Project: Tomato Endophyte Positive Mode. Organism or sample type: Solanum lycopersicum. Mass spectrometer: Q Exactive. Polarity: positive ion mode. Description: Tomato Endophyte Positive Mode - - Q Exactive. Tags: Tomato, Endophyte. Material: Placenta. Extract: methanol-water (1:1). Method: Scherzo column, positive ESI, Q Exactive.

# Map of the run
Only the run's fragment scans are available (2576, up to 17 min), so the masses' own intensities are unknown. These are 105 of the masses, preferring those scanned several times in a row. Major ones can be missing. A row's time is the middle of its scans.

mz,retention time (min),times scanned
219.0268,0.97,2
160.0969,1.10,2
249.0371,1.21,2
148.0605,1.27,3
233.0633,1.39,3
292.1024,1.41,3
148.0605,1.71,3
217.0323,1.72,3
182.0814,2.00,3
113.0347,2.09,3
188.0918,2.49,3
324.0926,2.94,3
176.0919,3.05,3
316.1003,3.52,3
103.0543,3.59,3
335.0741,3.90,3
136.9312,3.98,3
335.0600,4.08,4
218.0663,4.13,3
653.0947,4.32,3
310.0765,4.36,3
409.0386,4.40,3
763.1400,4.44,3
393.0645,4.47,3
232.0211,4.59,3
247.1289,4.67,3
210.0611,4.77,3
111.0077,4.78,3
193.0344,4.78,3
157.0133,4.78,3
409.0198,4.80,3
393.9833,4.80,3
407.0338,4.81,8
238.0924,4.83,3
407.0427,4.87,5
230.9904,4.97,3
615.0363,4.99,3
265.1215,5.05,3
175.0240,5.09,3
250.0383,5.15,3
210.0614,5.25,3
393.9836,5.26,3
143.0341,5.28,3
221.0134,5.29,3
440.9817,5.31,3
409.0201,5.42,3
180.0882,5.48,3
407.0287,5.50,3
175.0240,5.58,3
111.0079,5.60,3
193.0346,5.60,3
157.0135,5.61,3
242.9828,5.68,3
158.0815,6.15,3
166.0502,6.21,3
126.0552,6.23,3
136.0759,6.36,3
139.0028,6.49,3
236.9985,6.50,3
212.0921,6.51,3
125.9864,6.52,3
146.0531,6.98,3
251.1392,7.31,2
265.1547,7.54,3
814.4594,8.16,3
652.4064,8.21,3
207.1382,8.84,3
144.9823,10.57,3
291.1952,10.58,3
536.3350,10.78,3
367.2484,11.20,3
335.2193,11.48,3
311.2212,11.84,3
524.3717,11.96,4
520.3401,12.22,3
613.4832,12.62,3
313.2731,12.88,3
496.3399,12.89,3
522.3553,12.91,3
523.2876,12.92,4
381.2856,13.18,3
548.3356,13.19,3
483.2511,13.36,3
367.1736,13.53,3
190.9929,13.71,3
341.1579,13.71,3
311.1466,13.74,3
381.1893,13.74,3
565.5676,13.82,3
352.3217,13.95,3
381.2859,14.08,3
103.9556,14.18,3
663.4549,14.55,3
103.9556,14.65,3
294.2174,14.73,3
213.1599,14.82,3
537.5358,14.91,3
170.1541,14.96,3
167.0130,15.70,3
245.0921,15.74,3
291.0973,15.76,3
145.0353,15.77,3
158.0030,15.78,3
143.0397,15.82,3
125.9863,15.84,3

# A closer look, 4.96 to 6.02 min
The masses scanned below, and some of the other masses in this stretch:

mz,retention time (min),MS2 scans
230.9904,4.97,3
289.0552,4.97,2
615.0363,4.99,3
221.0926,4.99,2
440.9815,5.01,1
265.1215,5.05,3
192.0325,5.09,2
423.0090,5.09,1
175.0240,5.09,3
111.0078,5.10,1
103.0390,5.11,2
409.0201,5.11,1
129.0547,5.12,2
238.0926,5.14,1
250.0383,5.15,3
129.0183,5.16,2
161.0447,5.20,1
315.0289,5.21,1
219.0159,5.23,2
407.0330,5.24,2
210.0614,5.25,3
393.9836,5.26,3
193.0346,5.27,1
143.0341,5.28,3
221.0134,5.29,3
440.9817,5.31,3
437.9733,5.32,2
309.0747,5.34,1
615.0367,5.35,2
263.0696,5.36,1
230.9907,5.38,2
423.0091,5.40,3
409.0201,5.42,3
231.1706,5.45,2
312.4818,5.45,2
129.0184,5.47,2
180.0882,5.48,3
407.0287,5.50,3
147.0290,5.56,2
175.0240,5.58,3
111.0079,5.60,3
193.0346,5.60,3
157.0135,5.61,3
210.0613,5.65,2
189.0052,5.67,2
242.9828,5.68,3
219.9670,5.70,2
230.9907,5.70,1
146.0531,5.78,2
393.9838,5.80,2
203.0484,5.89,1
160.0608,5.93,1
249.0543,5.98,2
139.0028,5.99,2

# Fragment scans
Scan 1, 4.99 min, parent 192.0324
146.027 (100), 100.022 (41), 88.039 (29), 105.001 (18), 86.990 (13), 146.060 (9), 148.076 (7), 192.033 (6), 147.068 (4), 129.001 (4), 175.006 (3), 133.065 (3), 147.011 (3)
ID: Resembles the [M+H]+ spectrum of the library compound (CC(NC(CS)C(=O)O)C(=O)O, m/z 194.0482); the precursor differs by -H2. Ion C6H10NO4S+, neutral C6H9NO4S. Most simply two fewer hydrogens (one more ring or double bond), position undetermined. The link is tentative.
Assigned peaks: 86.990 C3H3OS+; 88.039 C3H6NO2+; 100.022 C4H6NS+ (C2H4O4 lost); 105.001 C3H5O2S+ (C3H5NO2 lost); 129.001 C5H5O2S+ (CH5NO2 lost); 146.027 C5H8NO2S+ (CH2O2 lost); 192.033 C6H10NO4S+ (precursor)

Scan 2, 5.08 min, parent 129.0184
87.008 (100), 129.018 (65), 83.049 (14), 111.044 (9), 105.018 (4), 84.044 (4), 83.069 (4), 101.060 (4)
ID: Tentative composition C5H5O4+. Estimated probability 0.83.
Assigned peaks: 87.008 C3H3O3+ (C2H2O lost); 129.018 C5H5O4+ (precursor)
Ranked candidates for C5H4O4 [M+H]+: 2-methylidene-1,3-dioxane-4,6-dione, C=C1OC(=O)CC(=O)O1 (0.11); 1,4-dioxepine-5,7-dione, O=C1CC(=O)OC=CO1 (0.08); 1,5-dioxaspiro[3.3]heptane-2,6-dione, O=C1CC2(CC(=O)O2)O1 (0.05); O=C1C=C(O)OC(=O)C1 (in silico) (0.05); 4,5-dihydroxypyran-2-one, O=c1cc(O)c(O)co1 (0.05); not listed (0.66)

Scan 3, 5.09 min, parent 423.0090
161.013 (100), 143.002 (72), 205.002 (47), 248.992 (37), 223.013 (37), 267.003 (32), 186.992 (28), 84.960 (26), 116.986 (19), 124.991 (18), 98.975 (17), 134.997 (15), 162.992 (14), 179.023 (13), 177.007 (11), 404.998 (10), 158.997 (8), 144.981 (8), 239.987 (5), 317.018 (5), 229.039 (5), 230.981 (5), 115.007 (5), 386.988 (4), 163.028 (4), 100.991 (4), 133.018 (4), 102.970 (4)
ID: Reads as metal adduct ion. Estimated probability 0.62.

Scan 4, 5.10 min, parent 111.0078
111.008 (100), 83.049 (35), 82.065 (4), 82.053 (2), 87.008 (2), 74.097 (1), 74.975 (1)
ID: The ion is C5H3O3+. May be an in-source fragment.

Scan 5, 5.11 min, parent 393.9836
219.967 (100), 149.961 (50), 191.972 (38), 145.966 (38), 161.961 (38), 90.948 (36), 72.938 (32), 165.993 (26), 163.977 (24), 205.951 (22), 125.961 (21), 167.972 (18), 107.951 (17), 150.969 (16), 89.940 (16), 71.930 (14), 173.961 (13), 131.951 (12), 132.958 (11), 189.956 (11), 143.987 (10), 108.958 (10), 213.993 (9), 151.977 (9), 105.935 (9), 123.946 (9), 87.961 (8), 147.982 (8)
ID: Reads as inorganic or metal-containing ion. Estimated probability 0.80.

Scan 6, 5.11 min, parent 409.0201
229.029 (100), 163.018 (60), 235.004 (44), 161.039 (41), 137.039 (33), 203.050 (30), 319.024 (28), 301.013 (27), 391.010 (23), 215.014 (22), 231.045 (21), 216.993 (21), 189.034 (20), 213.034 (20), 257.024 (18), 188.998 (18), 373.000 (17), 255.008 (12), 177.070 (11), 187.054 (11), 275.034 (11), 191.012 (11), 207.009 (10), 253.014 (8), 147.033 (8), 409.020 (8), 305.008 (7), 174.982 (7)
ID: Reads as metal adduct ion. Estimated probability 0.76.

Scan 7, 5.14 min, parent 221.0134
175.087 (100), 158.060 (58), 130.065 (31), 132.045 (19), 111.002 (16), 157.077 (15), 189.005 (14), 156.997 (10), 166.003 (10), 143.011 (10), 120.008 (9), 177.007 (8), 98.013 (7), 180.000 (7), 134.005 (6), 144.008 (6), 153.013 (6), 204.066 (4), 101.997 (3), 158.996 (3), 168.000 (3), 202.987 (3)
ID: Mass differences fit CH2O2 + H2O to 156.997.

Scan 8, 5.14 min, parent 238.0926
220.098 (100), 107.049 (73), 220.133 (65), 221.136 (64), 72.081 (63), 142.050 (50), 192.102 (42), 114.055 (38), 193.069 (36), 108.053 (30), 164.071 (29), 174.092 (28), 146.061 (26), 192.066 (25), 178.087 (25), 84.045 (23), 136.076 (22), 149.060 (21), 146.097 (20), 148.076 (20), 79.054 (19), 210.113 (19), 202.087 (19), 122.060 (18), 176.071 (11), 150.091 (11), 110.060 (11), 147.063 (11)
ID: Small ions: 114.055 C5H8NO2+, 84.045 C4H6NO+, 72.081 C4H10N+.

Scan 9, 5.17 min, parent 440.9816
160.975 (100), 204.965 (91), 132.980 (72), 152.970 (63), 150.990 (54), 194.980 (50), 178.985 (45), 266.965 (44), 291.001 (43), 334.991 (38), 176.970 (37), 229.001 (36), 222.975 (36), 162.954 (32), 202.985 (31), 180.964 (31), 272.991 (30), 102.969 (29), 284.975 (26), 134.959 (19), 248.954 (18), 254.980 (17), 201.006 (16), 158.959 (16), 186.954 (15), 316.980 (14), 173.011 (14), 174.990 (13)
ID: Reads as inorganic or metal-containing ion. Estimated probability 0.80.

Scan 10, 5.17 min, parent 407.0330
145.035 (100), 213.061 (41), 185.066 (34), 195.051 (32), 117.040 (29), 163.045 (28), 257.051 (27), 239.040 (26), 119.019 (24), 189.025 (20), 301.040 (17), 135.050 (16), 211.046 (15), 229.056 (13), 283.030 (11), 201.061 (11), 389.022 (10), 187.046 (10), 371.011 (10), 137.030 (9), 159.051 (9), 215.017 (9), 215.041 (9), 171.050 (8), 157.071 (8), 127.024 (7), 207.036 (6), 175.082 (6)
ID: Mass differences fit H2O to 389.022.

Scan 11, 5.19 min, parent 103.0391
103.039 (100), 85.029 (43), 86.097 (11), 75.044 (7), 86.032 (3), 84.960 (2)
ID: Mass differences fit H2O to 85.029, CO to 75.044. Small ions: 85.029 C4H5O2+, 75.044 C3H7O2+.

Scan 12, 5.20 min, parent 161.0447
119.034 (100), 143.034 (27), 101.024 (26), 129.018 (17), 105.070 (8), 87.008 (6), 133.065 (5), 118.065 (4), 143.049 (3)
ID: The ion is C6H9O5+. Estimated probability 1.00.
Assigned peaks: 87.008 C3H3O3+ (C3H6O2 lost); 101.024 C4H5O3+ (C2H4O2 lost); 119.034 C4H7O4+ (C2H2O lost); 129.018 C5H5O4+ (CH4O lost); 143.034 C6H7O4+ (H2O lost)

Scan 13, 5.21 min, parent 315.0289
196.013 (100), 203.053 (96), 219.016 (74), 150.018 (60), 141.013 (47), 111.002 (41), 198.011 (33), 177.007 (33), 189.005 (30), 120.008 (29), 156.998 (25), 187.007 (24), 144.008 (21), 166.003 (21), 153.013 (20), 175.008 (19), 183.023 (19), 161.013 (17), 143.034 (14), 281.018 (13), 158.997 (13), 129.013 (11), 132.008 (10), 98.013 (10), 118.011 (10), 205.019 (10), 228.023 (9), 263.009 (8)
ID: Small ions: 143.034 C6H7O4+.

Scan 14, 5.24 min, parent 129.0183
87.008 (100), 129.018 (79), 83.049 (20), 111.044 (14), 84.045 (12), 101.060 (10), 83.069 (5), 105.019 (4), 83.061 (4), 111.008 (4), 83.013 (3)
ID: Tentative composition C5H5O4+. Estimated probability 0.79.
Assigned peaks: 87.008 C3H3O3+ (C2H2O lost); 129.018 C5H5O4+ (precursor)
Ranked candidates: 2-methylidene-1,3-dioxane-4,6-dione, C=C1OC(=O)CC(=O)O1 as [M+H]+ (0.05); Acetonedicarboxylic acid, O=C(O)CC(=O)CC(=O)O as [M+H-H2O]+ (0.05); 3-acetyloxy-3-oxopropanoic acid, CC(=O)OC(=O)CC(=O)O as [M+H-H2O]+ (0.04); 1,4-dioxepine-5,7-dione, O=C1CC(=O)OC=CO1 as [M+H]+ (0.03); not listed (0.83)

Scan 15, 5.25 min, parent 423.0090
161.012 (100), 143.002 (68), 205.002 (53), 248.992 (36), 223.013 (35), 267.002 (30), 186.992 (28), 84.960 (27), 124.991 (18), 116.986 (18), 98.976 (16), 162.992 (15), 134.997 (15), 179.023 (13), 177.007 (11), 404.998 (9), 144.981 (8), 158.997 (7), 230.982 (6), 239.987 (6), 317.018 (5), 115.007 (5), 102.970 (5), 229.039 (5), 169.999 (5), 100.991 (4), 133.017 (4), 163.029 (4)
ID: Reads as metal adduct ion. Estimated probability 0.62.

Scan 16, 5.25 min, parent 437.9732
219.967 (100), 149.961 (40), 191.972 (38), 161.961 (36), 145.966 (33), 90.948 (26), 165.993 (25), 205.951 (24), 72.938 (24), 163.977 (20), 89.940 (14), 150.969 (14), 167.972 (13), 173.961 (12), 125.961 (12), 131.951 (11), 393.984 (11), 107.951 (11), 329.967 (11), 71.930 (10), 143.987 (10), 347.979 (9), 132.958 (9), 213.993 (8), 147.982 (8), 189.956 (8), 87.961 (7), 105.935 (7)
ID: Reads as inorganic or metal-containing ion. Estimated probability 0.80.

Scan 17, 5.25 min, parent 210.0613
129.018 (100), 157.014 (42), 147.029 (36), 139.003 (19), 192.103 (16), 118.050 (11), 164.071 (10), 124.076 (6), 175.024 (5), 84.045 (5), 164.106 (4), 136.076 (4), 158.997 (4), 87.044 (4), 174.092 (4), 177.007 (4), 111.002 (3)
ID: Likely Citric acid, O=C(O)CC(O)(CC(=O)O)C(=O)O (C6H8O7, [M+NH4]+). Estimated probability 0.89.
Assigned peaks: 129.018 C5H5O4+; 147.029 C5H7O5+ (CH5NO2 lost); 157.014 C6H5O5+ (2 H2O + NH3 lost); 175.024 C6H7O6+ (H2O + NH3 lost)
Ranked candidates for C6H8O7 [M+NH4]+: Citric acid, O=C(O)CC(O)(CC(=O)O)C(=O)O (0.89); not listed (0.11)

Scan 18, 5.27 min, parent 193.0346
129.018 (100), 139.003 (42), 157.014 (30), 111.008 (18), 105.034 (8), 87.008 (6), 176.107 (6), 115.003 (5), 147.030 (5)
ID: Elutes with scan 17, and together they fit one molecule, C6H8O7, as [M+NH4]+ there and [M+H]+ here. C6H8O7, seen as [M+H]+. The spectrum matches Citric acid, O=C(O)CC(O)(CC(=O)O)C(=O)O (MSI level 2). Belongs to Carboxylic acids and derivatives.
Assigned peaks: 87.008 C3H3O3+; 111.008 C5H3O3+; 115.003 C4H3O4+ (C2H6O3 lost); 129.018 C5H5O4+ (CH2O2 + H2O lost); 147.030 C5H7O5+ (CH2O2 lost); 157.014 C6H5O5+ (2 H2O lost)

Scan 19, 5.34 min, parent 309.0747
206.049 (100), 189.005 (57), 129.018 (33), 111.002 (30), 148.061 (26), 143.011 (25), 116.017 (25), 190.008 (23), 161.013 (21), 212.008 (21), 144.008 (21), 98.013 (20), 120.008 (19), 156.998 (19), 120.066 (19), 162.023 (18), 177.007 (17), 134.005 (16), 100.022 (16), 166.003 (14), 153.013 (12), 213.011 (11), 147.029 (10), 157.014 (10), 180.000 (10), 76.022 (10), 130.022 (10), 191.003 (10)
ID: Small ions: 157.014 C6H5O5+, 148.061 C5H10NO4+, 147.029 C5H7O5+, 120.066 C4H10NO3+.

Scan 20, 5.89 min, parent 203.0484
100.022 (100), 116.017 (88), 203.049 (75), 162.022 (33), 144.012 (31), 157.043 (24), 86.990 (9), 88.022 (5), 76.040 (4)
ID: The ion is C7H11N2O3S+. Estimated probability 0.99. Likely class: Carboxylic acids and derivatives.
Assigned peaks: 86.990 C3H3OS+; 88.022 C3H6NS+; 100.022 C4H6NS+; 116.017 C4H6NOS+ (C3H5NO2 lost); 144.012 C5H6NO2S+ (C2H5NO lost); 157.043 C6H9N2OS+ (CH2O2 lost); 162.022 C5H8NO3S+ (C2H3N lost); 203.049 C7H11N2O3S+ (precursor)

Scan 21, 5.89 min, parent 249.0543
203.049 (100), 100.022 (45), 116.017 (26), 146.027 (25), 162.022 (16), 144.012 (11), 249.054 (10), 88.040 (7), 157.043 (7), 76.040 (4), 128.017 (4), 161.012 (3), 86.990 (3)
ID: Ion C8H13N2O5S+, likely [M+H]+ of C8H12N2O5S; structure open. Estimated probability 0.99. Likely class: Carboxylic acids and derivatives.
Assigned peaks: 76.040 C2H6NO2+; 88.040 C3H6NO2+; 100.022 C4H6NS+; 116.017 C4H6NOS+; 128.017 C5H6NOS+; 144.012 C5H6NO2S+; 146.027 C5H8NO2S+; 157.043 C6H9N2OS+ (C2H4O4 lost); 162.022 C5H8NO3S+ (C3H5NO2 lost); 203.049 C7H11N2O3S+ (CH2O2 lost); 249.054 C8H13N2O5S+ (precursor)
Ranked candidates for C8H12N2O5S [M+H]+: CC1(C(=O)O)NC(C(=O)NCC(=O)O)CS1 (in silico) (0.17); O=C(O)CNC(=O)C1CSCC(C(=O)O)N1 (in silico) (0.03); not listed (0.80)

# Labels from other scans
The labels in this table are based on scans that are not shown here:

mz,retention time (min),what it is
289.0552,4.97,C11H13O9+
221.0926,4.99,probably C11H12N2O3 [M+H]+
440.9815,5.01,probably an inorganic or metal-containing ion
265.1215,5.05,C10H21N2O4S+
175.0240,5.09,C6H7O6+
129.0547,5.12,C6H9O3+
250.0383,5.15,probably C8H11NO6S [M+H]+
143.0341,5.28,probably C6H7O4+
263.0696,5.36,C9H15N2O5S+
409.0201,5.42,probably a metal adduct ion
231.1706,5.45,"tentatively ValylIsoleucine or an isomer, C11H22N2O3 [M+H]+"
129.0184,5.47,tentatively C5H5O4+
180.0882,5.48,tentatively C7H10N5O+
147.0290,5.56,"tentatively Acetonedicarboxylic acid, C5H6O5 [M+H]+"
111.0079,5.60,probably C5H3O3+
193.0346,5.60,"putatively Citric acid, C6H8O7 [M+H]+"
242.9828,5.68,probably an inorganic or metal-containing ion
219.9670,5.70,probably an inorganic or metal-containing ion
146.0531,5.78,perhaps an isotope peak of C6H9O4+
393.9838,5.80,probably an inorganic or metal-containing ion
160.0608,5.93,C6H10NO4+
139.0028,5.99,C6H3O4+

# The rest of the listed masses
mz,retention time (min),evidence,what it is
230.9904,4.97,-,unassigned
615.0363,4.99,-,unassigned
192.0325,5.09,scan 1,probably C6H9NO4S [M+H]+
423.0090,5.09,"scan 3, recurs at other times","probably a metal adduct ion (perhaps background, or a peak's tail)"
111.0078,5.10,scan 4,probably C5H3O3+
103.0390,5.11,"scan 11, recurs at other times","unassigned (perhaps background, or a peak's tail)"
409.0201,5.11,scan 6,probably a metal adduct ion
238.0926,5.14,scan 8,unassigned
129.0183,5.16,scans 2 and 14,tentatively C5H5O4+
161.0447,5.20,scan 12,C6H9O5+
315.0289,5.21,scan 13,unassigned
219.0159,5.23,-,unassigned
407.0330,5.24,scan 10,unassigned
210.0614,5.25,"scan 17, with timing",probably [M+NH4]+ of the molecule that gives 193.0346 (putatively Citric acid)
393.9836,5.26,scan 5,probably an inorganic or metal-containing ion
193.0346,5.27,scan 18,"putatively Citric acid, C6H8O7 [M+H]+"
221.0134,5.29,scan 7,unassigned
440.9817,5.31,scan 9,probably an inorganic or metal-containing ion
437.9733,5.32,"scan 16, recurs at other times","probably an inorganic or metal-containing ion (perhaps background, or a peak's tail)"
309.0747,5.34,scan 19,unassigned
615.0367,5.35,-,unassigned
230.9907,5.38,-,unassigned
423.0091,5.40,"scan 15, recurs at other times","probably a metal adduct ion (perhaps background, or a peak's tail)"
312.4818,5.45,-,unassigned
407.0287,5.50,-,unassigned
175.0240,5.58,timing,probably [M+H-H2O]+ of the molecule that gives 193.0346 (putatively Citric acid)
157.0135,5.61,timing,probably [M+H-2H2O]+ of the molecule that gives 193.0346 (putatively Citric acid)
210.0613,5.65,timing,probably [M+NH4]+ of the molecule that gives 193.0346 (putatively Citric acid)
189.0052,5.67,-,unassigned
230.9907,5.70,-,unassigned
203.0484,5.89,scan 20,C7H11N2O3S+
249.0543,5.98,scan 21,probably C8H12N2O5S [M+H]+

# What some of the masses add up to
- At 5.27 min, 2 masses probably come from one molecule, putatively Citric acid (C6H8O7): 193.0346 [M+H]+ and 210.0614 [M+NH4]+.
- At 5.60 min, 4 masses probably come from one molecule, putatively Citric acid (C6H8O7): 193.0346 [M+H]+, 210.0613 [M+NH4]+, 175.0240 [M+H-H2O]+ and 157.0135 [M+H-2H2O]+.